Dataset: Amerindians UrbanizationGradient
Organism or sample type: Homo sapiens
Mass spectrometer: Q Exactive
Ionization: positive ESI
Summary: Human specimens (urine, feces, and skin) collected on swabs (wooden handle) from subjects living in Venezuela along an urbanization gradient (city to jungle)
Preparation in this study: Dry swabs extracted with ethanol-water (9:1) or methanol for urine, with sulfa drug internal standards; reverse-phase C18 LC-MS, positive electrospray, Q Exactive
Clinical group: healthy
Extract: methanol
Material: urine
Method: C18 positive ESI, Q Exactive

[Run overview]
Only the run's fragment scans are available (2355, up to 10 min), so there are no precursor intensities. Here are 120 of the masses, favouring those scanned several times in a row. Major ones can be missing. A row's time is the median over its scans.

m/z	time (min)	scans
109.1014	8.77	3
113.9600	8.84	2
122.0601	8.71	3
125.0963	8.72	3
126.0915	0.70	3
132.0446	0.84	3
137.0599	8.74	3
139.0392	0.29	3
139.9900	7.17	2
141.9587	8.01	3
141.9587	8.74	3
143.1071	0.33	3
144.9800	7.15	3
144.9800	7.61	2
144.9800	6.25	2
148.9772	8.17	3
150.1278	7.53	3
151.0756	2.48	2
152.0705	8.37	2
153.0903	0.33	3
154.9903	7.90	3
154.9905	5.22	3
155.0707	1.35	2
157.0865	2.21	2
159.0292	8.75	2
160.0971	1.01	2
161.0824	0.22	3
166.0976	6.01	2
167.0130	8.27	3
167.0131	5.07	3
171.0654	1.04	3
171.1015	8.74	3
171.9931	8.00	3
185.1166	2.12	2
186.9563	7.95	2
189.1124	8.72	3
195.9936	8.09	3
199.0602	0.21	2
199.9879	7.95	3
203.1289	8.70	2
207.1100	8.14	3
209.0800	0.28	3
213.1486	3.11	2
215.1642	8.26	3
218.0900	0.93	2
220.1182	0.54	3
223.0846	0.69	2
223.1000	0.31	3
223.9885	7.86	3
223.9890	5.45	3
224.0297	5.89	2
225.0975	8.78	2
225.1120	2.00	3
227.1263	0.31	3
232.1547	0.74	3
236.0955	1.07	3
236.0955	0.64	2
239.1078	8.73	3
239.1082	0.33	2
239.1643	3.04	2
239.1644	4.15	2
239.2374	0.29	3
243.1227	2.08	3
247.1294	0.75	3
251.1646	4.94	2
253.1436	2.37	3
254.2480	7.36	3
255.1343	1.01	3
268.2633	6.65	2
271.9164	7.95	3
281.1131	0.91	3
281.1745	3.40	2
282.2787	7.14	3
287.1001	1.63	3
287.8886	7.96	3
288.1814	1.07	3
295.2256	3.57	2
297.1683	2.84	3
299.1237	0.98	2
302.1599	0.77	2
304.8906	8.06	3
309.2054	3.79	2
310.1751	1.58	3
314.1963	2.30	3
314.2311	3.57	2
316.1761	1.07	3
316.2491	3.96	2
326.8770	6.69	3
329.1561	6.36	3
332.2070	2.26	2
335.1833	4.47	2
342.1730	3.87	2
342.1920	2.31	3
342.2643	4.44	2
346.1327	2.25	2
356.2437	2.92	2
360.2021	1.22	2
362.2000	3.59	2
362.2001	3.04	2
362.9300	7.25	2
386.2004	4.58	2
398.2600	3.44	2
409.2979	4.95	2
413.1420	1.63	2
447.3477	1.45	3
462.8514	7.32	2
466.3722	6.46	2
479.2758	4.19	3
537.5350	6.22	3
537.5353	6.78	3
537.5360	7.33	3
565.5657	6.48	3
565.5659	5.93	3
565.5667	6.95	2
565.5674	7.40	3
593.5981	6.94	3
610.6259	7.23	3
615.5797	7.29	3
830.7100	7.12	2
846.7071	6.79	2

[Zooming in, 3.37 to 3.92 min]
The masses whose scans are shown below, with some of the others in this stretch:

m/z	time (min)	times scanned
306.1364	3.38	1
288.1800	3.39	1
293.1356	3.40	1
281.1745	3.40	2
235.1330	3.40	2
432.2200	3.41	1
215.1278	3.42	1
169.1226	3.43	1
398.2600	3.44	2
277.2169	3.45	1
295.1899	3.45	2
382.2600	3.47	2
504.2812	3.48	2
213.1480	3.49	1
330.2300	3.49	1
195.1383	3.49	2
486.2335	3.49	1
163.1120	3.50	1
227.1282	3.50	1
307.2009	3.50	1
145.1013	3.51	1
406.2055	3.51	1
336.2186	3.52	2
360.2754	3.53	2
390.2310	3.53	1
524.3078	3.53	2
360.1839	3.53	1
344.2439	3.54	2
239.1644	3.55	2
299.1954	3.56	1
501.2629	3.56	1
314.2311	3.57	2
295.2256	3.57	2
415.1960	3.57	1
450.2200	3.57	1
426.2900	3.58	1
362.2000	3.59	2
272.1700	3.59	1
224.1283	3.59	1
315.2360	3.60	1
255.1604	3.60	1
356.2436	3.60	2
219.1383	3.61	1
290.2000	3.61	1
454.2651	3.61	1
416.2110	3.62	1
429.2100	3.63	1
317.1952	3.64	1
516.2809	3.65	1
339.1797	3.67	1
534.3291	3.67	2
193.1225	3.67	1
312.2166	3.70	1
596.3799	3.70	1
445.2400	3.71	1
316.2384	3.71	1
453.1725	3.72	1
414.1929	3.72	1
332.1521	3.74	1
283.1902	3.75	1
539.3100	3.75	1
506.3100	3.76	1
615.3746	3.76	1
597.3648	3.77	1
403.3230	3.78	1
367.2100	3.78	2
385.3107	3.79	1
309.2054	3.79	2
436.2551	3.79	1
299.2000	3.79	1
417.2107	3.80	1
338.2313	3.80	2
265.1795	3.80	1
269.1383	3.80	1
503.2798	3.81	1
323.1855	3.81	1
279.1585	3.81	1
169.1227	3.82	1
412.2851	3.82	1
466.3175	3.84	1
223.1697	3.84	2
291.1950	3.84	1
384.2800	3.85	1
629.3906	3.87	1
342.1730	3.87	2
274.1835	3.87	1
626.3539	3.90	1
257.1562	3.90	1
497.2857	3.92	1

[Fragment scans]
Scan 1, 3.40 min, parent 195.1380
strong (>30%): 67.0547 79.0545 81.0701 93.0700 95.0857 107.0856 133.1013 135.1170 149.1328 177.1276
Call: The ion is C12H19O2+.
Peak formulas, by exact mass:
67.0547 = C5H7+ loss of C7H12O2
79.0545 = C6H7+ loss of C6H12O2
81.0701 = C6H9+ loss of C6H10O2
93.0700 = C7H9+ loss of C5H10O2
95.0857 = C7H11+ loss of C5H8O2
107.0856 = C8H11+ loss of C4H8O2
133.1013 = C10H13+ loss of C2H6O2
135.1170 = C10H15+ loss of C2H4O2
149.1328 = C11H17+ loss of CH2O2
177.1276 = C12H17O+ loss of H2O

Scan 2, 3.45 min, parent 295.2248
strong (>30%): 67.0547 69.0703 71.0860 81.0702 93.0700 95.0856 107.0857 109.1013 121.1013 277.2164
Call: Likely formula C18H30O3 ([M+H]+, ion C18H31O3+).
Peak formulas, by exact mass:
67.0547 = C5H7+
69.0703 = C5H9+
71.0860 = C5H11+
81.0702 = C6H9+
93.0700 = C7H9+
95.0856 = C7H11+
107.0857 = C8H11+ loss of C10H20O3
109.1013 = C8H13+ loss of C10H18O3
121.1013 = C9H13+ loss of C9H18O3
277.2164 = C18H29O2+ loss of H2O

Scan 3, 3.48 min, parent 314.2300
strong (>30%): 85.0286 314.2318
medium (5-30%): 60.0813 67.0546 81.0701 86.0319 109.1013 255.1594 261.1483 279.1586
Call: Low-mass fragments fit 109.1013 C8H13+, 85.0286 C4H5O2+, 81.0701 C6H9+, 67.0546 C5H7+, 60.0813 C3H10N+. Often a marker: 85.0286 (the acylcarnitine marker); isomers are possible.

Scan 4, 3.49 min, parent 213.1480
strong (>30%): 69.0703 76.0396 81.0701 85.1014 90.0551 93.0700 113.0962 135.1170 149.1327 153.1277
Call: The ion is C12H21O3+.
Peak formulas, by exact mass:
69.0703 = C5H9+ loss of C7H12O3
81.0701 = C6H9+ loss of C6H12O3
85.1014 = C6H13+ loss of C6H8O3
93.0700 = C7H9+ loss of C5H12O3
113.0962 = C7H13O+ loss of C5H8O2
135.1170 = C10H15+ loss of C2H6O3
149.1327 = C11H17+ loss of CH2O2 + H2O
153.1277 = C10H17O+ loss of C2H4O2

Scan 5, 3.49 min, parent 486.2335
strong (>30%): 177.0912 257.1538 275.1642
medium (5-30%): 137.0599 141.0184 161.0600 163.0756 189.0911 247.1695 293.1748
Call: Likely formula C23H32O10 ([M+NH4]+, ion C23H36NO10+).
Peak formulas, by exact mass:
137.0599 = C8H9O2+
141.0184 = C6H5O4+
161.0600 = C10H9O2+
163.0756 = C10H11O2+
177.0912 = C11H13O2+
189.0911 = C12H13O2+
247.1695 = C16H23O2+
257.1538 = C17H21O2+
275.1642 = C17H23O3+
293.1748 = C17H25O4+ loss of C6H11NO6

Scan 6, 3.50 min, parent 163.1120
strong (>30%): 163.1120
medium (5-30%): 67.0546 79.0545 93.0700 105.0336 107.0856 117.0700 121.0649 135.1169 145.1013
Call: The ion is C11H15O+.
Peak formulas, by exact mass:
67.0546 = C5H7+ loss of C6H8O
79.0545 = C6H7+ loss of C5H8O
93.0700 = C7H9+ loss of C4H6O
105.0336 = C7H5O+ loss of C4H10
107.0856 = C8H11+ loss of C3H4O
117.0700 = C9H9+ loss of C2H6O
121.0649 = C8H9O+ loss of C3H6
135.1169 = C10H15+ loss of CO
145.1013 = C11H13+ loss of H2O
163.1120 = C11H15O+ (precursor)

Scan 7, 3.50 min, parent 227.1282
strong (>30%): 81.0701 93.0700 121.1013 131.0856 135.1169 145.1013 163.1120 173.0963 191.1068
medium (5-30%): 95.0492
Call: The ion is C12H19O4+.
Peak formulas, by exact mass:
81.0701 = C6H9+ loss of C6H10O4
93.0700 = C7H9+ loss of C5H10O4
95.0492 = C6H7O+ loss of C6H12O3
121.1013 = C9H13+ loss of C3H6O4
131.0856 = C10H11+
135.1169 = C10H15+ loss of C2H4O4
145.1013 = C11H13+
163.1120 = C11H15O+ loss of CH2O2 + H2O
173.0963 = C12H13O+ loss of 3 H2O
191.1068 = C12H15O2+ loss of 2 H2O

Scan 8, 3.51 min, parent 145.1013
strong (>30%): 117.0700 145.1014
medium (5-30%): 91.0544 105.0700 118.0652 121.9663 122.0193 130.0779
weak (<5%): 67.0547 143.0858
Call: The ion is C11H13+.
Peak formulas, by exact mass:
67.0547 = C5H7+ loss of C6H6
91.0544 = C7H7+ loss of C4H6
105.0700 = C8H9+ loss of C3H4
117.0700 = C9H9+ loss of C2H4
130.0779 = C10H10+•
145.1014 = C11H13+ (precursor)

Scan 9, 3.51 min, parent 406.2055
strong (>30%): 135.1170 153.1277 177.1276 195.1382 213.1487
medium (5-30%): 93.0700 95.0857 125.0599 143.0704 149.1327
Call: Level 3: related to the [M+NH4]+ ion of 2-[2-[(Z)-pent-2-enyl]-3-[3,4,5-trihydroxy-6-(hydroxymethyl)oxan-2-yl]oxycyclopentyl]acetic acid, CCC=CCC1C(CC(=O)O)CCC1OC1OC(CO)C(O)C(O)C1O, with +O -H2 (+13.9793 Da). Formula C18H28O9, [M+NH4]+. The link is tentative.
Peak formulas, by exact mass:
93.0700 = C7H9+
95.0857 = C7H11+
125.0599 = C7H9O2+
135.1170 = C10H15+
149.1327 = C11H17+
153.1277 = C10H17O+
177.1276 = C12H17O+
195.1382 = C12H19O2+

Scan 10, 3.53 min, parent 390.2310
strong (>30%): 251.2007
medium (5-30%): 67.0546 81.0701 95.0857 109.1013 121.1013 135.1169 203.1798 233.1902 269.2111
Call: Tentative composition C22H32NO5+.
Peak formulas, by exact mass:
67.0546 = C5H7+
81.0701 = C6H9+
95.0857 = C7H11+
109.1013 = C8H13+
121.1013 = C9H13+
135.1169 = C10H15+
203.1798 = C15H23+ loss of C7H9NO5
233.1902 = C16H25O+ loss of C6H7NO4
251.2007 = C16H27O2+ loss of C6H5NO3
269.2111 = C16H29O3+ loss of C6H3NO2

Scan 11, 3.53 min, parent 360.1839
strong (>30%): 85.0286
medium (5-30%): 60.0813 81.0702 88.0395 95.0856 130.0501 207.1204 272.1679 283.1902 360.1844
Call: Tentative composition C17H30NO5S+.
Peak formulas, by exact mass:
60.0813 = C3H10N+
81.0702 = C6H9+
85.0286 = C4H5O2+
88.0395 = C3H6NO2+
95.0856 = C7H11+
130.0501 = C5H8NO3+
207.1204 = C13H19S+ loss of C4H11NO5
272.1679 = C14H26NO2S+ loss of C3H4O3
283.1902 = C16H27O4+ loss of CH3NOS
360.1844 = C17H30NO5S+ (precursor)

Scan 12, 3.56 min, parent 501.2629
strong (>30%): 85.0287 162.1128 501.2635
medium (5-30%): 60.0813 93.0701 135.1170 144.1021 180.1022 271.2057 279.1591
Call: Candidate ion formulas, none certain: C24H41N2O7S+ 0.13. Low-mass fragments fit 162.1128 C7H16NO3+, 144.1021 C7H14NO2+, 135.1170 C10H15+, 93.0701 C7H9+, 85.0287 C4H5O2+, 60.0813 C3H10N+. Often a marker: 85.0287 (the acylcarnitine marker); isomers are possible.

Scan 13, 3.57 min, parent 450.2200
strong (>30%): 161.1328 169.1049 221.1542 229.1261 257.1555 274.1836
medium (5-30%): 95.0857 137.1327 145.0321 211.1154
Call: Low-mass fragments fit 161.1328 C12H17+, 137.1327 C10H17+, 95.0857 C7H11+.

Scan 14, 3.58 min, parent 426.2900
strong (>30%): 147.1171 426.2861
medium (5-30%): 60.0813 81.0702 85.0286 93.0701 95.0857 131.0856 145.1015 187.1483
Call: Candidate ion formulas, none certain: C29H36N3+ 0.30. Low-mass fragments fit 147.1171 C11H15+, 145.1015 C11H13+, 131.0856 C10H11+, 95.0857 C7H11+, 93.0701 C7H9+, 85.0286 C4H5O2+, 81.0702 C6H9+, 60.0813 C3H10N+. Often a marker: 85.0286 (the acylcarnitine marker); isomers are possible.

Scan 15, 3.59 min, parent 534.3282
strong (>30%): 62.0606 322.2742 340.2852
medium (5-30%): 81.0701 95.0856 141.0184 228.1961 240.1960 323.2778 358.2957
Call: Likely formula C26H47NO10 ([M+H]+, ion C26H48NO10+).
Peak formulas, by exact mass:
62.0606 = C2H8NO+
81.0701 = C6H9+
95.0856 = C7H11+
141.0184 = C6H5O4+
228.1961 = C13H26NO2+
240.1960 = C14H26NO2+
322.2742 = C20H36NO2+
340.2852 = C20H38NO3+ loss of C6H10O7
358.2957 = C20H40NO4+ loss of C6H8O6

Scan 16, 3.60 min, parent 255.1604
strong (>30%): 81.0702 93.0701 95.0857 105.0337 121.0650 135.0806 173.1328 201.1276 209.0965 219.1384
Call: The ion is C14H23O4+.
Peak formulas, by exact mass:
81.0702 = C6H9+ loss of C8H14O4
93.0701 = C7H9+ loss of C7H14O4
95.0857 = C7H11+ loss of C7H12O4
105.0337 = C7H5O+
121.0650 = C8H9O+ loss of C6H14O3
135.0806 = C9H11O+ loss of C5H12O3
173.1328 = C13H17+
201.1276 = C14H17O+ loss of 3 H2O
219.1384 = C14H19O2+ loss of 2 H2O

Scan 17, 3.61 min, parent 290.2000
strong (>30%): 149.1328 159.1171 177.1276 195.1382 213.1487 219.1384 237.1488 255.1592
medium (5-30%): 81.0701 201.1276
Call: Low-mass fragments fit 81.0701 C6H9+.

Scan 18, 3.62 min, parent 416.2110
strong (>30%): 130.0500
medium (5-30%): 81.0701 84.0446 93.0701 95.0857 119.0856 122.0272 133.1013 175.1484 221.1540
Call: Likely formula C20H33NO6S ([M+H]+, ion C20H34NO6S+).
Peak formulas, by exact mass:
81.0701 = C6H9+
84.0446 = C4H6NO+
93.0701 = C7H9+
95.0857 = C7H11+
119.0856 = C9H11+
122.0272 = C3H8NO2S+
130.0500 = C5H8NO3+
133.1013 = C10H13+
175.1484 = C13H19+
221.1540 = C14H21O2+ loss of C6H13NO4S

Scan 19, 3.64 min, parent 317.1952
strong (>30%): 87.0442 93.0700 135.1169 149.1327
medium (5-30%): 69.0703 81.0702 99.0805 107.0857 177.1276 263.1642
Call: Likely formula C16H28O6 ([M+H]+, ion C16H29O6+).
Peak formulas, by exact mass:
69.0703 = C5H9+
81.0702 = C6H9+
87.0442 = C4H7O2+
93.0700 = C7H9+
99.0805 = C6H11O+
107.0857 = C8H11+
135.1169 = C10H15+ loss of C6H14O6
149.1327 = C11H17+ loss of C5H12O6
263.1642 = C16H23O3+ loss of 3 H2O

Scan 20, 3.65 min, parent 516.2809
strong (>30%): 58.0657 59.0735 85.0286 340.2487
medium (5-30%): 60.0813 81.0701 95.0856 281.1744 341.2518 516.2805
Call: Tentative composition C25H42NO10+.
Peak formulas, by exact mass:
58.0657 = C3H8N+
60.0813 = C3H10N+
81.0701 = C6H9+
85.0286 = C4H5O2+
95.0856 = C7H11+
281.1744 = C16H25O4+
340.2487 = C19H34NO4+ loss of C6H8O6
516.2805 = C25H42NO10+ (precursor)

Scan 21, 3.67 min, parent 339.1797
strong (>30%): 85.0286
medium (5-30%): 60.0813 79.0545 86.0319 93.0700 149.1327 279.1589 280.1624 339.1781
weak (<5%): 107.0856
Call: Tentative composition C16H28NaO6+.
Peak formulas, by exact mass:
79.0545 = C6H7+
85.0286 = C4H5O2+
93.0700 = C7H9+
149.1327 = C11H17+ loss of C5H11NaO6
279.1589 = C16H23O4+
339.1781 = C16H28NaO6+ (precursor)

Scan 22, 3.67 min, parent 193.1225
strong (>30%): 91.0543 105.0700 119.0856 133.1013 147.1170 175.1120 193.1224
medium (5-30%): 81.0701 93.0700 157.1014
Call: The ion is C12H17O2+. May be an in-source fragment.
Peak formulas, by exact mass:
81.0701 = C6H9+ loss of C6H8O2
91.0543 = C7H7+ loss of C5H10O2
93.0700 = C7H9+ loss of C5H8O2
105.0700 = C8H9+ loss of C4H8O2
119.0856 = C9H11+ loss of C3H6O2
133.1013 = C10H13+ loss of C2H4O2
147.1170 = C11H15+ loss of CH2O2
157.1014 = C12H13+ loss of 2 H2O
175.1120 = C12H15O+ loss of H2O
193.1224 = C12H17O2+ (precursor)

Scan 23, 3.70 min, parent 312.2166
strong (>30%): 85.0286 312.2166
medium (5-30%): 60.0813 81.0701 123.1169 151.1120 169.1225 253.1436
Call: CAR 10:2, C17H29NO4, [M+H]+; acylcarnitine by its class-specific fragments.
Peak formulas, by exact mass:
60.0813 = C3H10N+
81.0701 = C6H9+
85.0286 = C4H5O2+
123.1169 = C9H15+ loss of C8H15NO4
151.1120 = C10H15O+ loss of C7H15NO3
169.1225 = C10H17O2+ loss of C7H13NO2
253.1436 = C14H21O4+ loss of C3H9N
312.2166 = C17H30NO4+ (precursor)

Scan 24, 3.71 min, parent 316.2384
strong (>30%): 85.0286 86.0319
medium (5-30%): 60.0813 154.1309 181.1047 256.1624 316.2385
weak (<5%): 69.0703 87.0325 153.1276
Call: Low-mass fragments fit 85.0286 C4H5O2+, 60.0813 C3H10N+. Often a marker: 85.0286 (the acylcarnitine marker); isomers are possible.

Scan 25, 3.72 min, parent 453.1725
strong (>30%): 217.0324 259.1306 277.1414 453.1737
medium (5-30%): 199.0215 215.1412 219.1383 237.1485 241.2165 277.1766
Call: Likely formula C20H30O10 ([M+Na]+, ion C20H30NaO10+). This scan alone may not settle the call.
Peak formulas, by exact mass:
199.0215 = C6H8NaO6+
215.1412 = C13H20NaO+
217.0324 = C6H10NaO7+
219.1383 = C14H19O2+
237.1485 = C14H21O3+
259.1306 = C14H20NaO3+ loss of C6H10O7
277.1414 = C14H22NaO4+ loss of C6H8O6
277.1766 = C15H26NaO3+ loss of C5H4O7
453.1737 = C20H30NaO10+ (precursor)

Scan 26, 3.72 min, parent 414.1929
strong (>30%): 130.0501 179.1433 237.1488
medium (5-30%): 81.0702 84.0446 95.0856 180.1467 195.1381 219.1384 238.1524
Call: Candidate ion formulas, none certain: C23H28NO6+ 0.14. Low-mass fragments fit 130.0501 C5H8NO3+, 95.0856 C7H11+, 84.0446 C4H6NO+, 81.0702 C6H9+. Often a marker: 84.0446 (glutamate or glutamine fragment); isomers are possible.

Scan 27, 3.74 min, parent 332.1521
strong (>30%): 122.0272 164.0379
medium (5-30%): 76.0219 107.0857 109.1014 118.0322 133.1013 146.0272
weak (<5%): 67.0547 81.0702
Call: Likely formula C15H25NO5S ([M+H]+, ion C15H26NO5S+).
Peak formulas, by exact mass:
76.0219 = C2H6NS+
107.0857 = C8H11+
109.1014 = C8H13+
118.0322 = C4H8NOS+
122.0272 = C3H8NO2S+
133.1013 = C10H13+ loss of C5H13NO5S
146.0272 = C5H8NO2S+ loss of C10H18O3
164.0379 = C5H10NO3S+ loss of C10H16O2

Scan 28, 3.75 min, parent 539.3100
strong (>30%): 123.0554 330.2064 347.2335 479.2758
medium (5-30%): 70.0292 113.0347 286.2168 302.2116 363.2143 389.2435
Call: Low-mass fragments fit 113.0347 C4H5N2O2+, 70.0292 C3H4NO+.

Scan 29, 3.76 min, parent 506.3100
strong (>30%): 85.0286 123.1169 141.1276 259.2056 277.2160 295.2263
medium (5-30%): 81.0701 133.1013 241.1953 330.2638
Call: Tentative composition C28H44NO7+.
Peak formulas, by exact mass:
81.0701 = C6H9+
85.0286 = C4H5O2+
123.1169 = C9H15+
133.1013 = C10H13+
141.1276 = C9H17O+
241.1953 = C18H25+
259.2056 = C18H27O+
277.2160 = C18H29O2+
295.2263 = C18H31O3+
330.2638 = C18H36NO4+ loss of C10H8O3

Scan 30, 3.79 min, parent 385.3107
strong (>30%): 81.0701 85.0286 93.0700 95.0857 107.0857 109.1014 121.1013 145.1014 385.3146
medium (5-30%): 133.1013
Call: Low-mass fragments fit 145.1014 C11H13+, 133.1013 C10H13+, 121.1013 C9H13+, 109.1014 C8H13+, 107.0857 C8H11+, 95.0857 C7H11+, 93.0700 C7H9+, 85.0286 C4H5O2+, 81.0701 C6H9+.

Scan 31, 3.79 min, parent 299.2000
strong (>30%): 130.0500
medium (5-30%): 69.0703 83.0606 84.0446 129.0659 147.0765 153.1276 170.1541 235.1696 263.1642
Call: Low-mass fragments fit 84.0446 C4H6NO+, 83.0606 C4H7N2+, 69.0703 C5H9+. Often a marker: 84.0446 (glutamate or glutamine fragment); isomers are possible.

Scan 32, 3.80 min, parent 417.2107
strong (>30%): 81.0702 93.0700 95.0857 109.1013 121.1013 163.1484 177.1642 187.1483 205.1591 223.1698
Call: Tentative composition C20H33O9+.
Peak formulas, by exact mass:
81.0702 = C6H9+
93.0700 = C7H9+
95.0857 = C7H11+
109.1013 = C8H13+
121.1013 = C9H13+
163.1484 = C12H19+
177.1642 = C13H21+
187.1483 = C14H19+
205.1591 = C14H21O+
223.1698 = C14H23O2+ loss of C6H10O7

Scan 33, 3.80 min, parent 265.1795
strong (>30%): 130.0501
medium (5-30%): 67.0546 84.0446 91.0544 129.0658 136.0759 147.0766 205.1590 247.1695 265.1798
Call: Tentative composition C16H25O3+. Much of the strong signal is not assigned to this ion.

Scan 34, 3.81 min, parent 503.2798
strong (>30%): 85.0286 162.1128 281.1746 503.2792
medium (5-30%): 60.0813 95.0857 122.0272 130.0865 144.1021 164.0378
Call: Tentative composition C24H43N2O7S+.
Peak formulas, by exact mass:
60.0813 = C3H10N+
85.0286 = C4H5O2+
95.0857 = C7H11+
122.0272 = C3H8NO2S+
130.0865 = C6H12NO2+
144.1021 = C7H14NO2+
162.1128 = C7H16NO3+
164.0378 = C5H10NO3S+
281.1746 = C16H25O4+
503.2792 = C24H43N2O7S+ (precursor)
Possible structures for C24H42N2O7S [M+H]+ (probability):
CCCCCCCC=CC(CC(=O)OC(CC(=O)[O-])C[N+](C)(C)C)SCC(NC(C)=O)C(=O)O (in silico): 0.10
CCCCCCCC=CC(CC(=O)OC(CCC(=O)[O-])[N+](C)(C)C)SCC(NC(C)=O)C(=O)O (in silico): 0.04
none of these: 0.86

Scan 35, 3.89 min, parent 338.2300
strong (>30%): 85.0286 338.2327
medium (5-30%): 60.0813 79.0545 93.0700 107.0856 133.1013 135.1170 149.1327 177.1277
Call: A weak lead: CAR 10:0, C17H33NO4, [M+Na]+. This ion alone may not settle the call.
Peak formulas, by exact mass:
60.0813 = C3H10N+
79.0545 = C6H7+
85.0286 = C4H5O2+
93.0700 = C7H9+
107.0856 = C8H11+
133.1013 = C10H13+
135.1170 = C10H15+
149.1327 = C11H17+
177.1277 = C12H17O+
338.2327 = C17H33NNaO4+ (precursor)

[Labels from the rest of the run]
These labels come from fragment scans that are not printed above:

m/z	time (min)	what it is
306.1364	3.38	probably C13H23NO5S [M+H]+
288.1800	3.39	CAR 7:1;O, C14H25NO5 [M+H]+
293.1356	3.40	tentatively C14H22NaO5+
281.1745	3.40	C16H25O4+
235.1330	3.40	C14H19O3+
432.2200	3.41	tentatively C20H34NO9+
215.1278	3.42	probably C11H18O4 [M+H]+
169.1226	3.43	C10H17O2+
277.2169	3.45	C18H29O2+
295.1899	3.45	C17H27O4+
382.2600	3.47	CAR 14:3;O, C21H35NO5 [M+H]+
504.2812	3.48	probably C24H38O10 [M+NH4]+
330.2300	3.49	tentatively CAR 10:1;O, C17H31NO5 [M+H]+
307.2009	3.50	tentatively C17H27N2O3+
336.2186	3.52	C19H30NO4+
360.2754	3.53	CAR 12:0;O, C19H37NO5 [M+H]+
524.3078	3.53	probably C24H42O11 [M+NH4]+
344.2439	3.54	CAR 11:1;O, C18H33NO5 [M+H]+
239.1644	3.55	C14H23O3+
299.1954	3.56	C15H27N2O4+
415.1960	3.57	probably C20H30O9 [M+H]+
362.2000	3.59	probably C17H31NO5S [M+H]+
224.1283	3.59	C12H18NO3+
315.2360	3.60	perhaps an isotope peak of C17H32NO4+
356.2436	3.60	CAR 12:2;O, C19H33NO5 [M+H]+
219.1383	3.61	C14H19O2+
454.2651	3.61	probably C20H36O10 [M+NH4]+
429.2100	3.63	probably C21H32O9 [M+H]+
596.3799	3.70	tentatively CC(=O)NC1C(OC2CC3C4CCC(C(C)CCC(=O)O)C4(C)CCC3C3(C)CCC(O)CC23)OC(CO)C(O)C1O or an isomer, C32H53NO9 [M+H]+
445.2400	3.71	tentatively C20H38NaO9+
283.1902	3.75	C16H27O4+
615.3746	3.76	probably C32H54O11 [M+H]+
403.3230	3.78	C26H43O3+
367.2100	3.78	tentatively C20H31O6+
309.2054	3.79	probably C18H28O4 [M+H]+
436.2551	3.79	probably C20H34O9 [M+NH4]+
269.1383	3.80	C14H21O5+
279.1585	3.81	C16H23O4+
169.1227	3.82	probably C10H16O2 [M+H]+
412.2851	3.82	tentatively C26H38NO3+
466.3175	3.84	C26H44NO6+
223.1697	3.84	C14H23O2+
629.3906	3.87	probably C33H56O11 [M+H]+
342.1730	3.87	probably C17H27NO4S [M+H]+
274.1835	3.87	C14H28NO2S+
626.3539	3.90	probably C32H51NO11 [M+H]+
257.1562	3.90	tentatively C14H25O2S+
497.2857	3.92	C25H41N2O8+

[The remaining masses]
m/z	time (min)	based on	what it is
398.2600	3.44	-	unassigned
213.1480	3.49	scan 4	C12H21O3+
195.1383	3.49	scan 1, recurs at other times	C12H19O2+ (perhaps background, or a peak's tail)
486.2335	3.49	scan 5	probably C23H32O10 [M+NH4]+
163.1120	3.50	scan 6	C11H15O+
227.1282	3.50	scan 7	C12H19O4+
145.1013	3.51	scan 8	C11H13+
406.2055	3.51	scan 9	probably C18H28O9 [M+NH4]+
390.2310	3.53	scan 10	tentatively C22H32NO5+
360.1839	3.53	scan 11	tentatively C17H30NO5S+
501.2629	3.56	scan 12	unassigned
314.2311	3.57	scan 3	unassigned
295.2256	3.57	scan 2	probably C18H30O3 [M+H]+
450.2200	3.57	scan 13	unassigned
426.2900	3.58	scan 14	unassigned
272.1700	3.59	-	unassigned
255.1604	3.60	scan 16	C14H23O4+
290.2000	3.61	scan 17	unassigned
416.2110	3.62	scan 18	probably C20H33NO6S [M+H]+
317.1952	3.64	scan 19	probably C16H28O6 [M+H]+
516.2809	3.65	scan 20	tentatively C25H42NO10+
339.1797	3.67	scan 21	tentatively C16H28NaO6+
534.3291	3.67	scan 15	probably C26H47NO10 [M+H]+
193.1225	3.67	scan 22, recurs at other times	C12H17O2+ (perhaps background, or a peak's tail)
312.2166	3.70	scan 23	CAR 10:2, C17H29NO4 [M+H]+
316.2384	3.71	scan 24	unassigned
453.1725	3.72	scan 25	probably C20H30O10 [M+Na]+
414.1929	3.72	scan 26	unassigned
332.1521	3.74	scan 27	probably C15H25NO5S [M+H]+
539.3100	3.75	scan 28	unassigned
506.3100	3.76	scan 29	tentatively C28H44NO7+
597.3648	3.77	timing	probably [M+H-H2O]+ of the molecule that gives 615.3746 (C32H54O11)
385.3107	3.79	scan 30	unassigned
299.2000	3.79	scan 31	unassigned
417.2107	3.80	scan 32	tentatively C20H33O9+
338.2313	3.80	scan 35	tentatively CAR 10:0, C17H33NO4 [M+Na]+
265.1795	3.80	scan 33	tentatively C16H25O3+ (the spectrum may be mixed)
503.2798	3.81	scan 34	tentatively C24H43N2O7S+
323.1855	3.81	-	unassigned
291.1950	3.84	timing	probably [M+H-H2O]+ of the molecule that gives 309.2054 (C18H28O4)
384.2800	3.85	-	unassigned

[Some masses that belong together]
- At 3.76 min, 2 masses probably come from one molecule, C32H54O11: 615.3746 [M+H]+ and 597.3648 [M+H-H2O]+.
- At 3.79 min, 2 masses probably come from one molecule, C18H28O4: 309.2054 [M+H]+ and 291.1950 [M+H-H2O]+.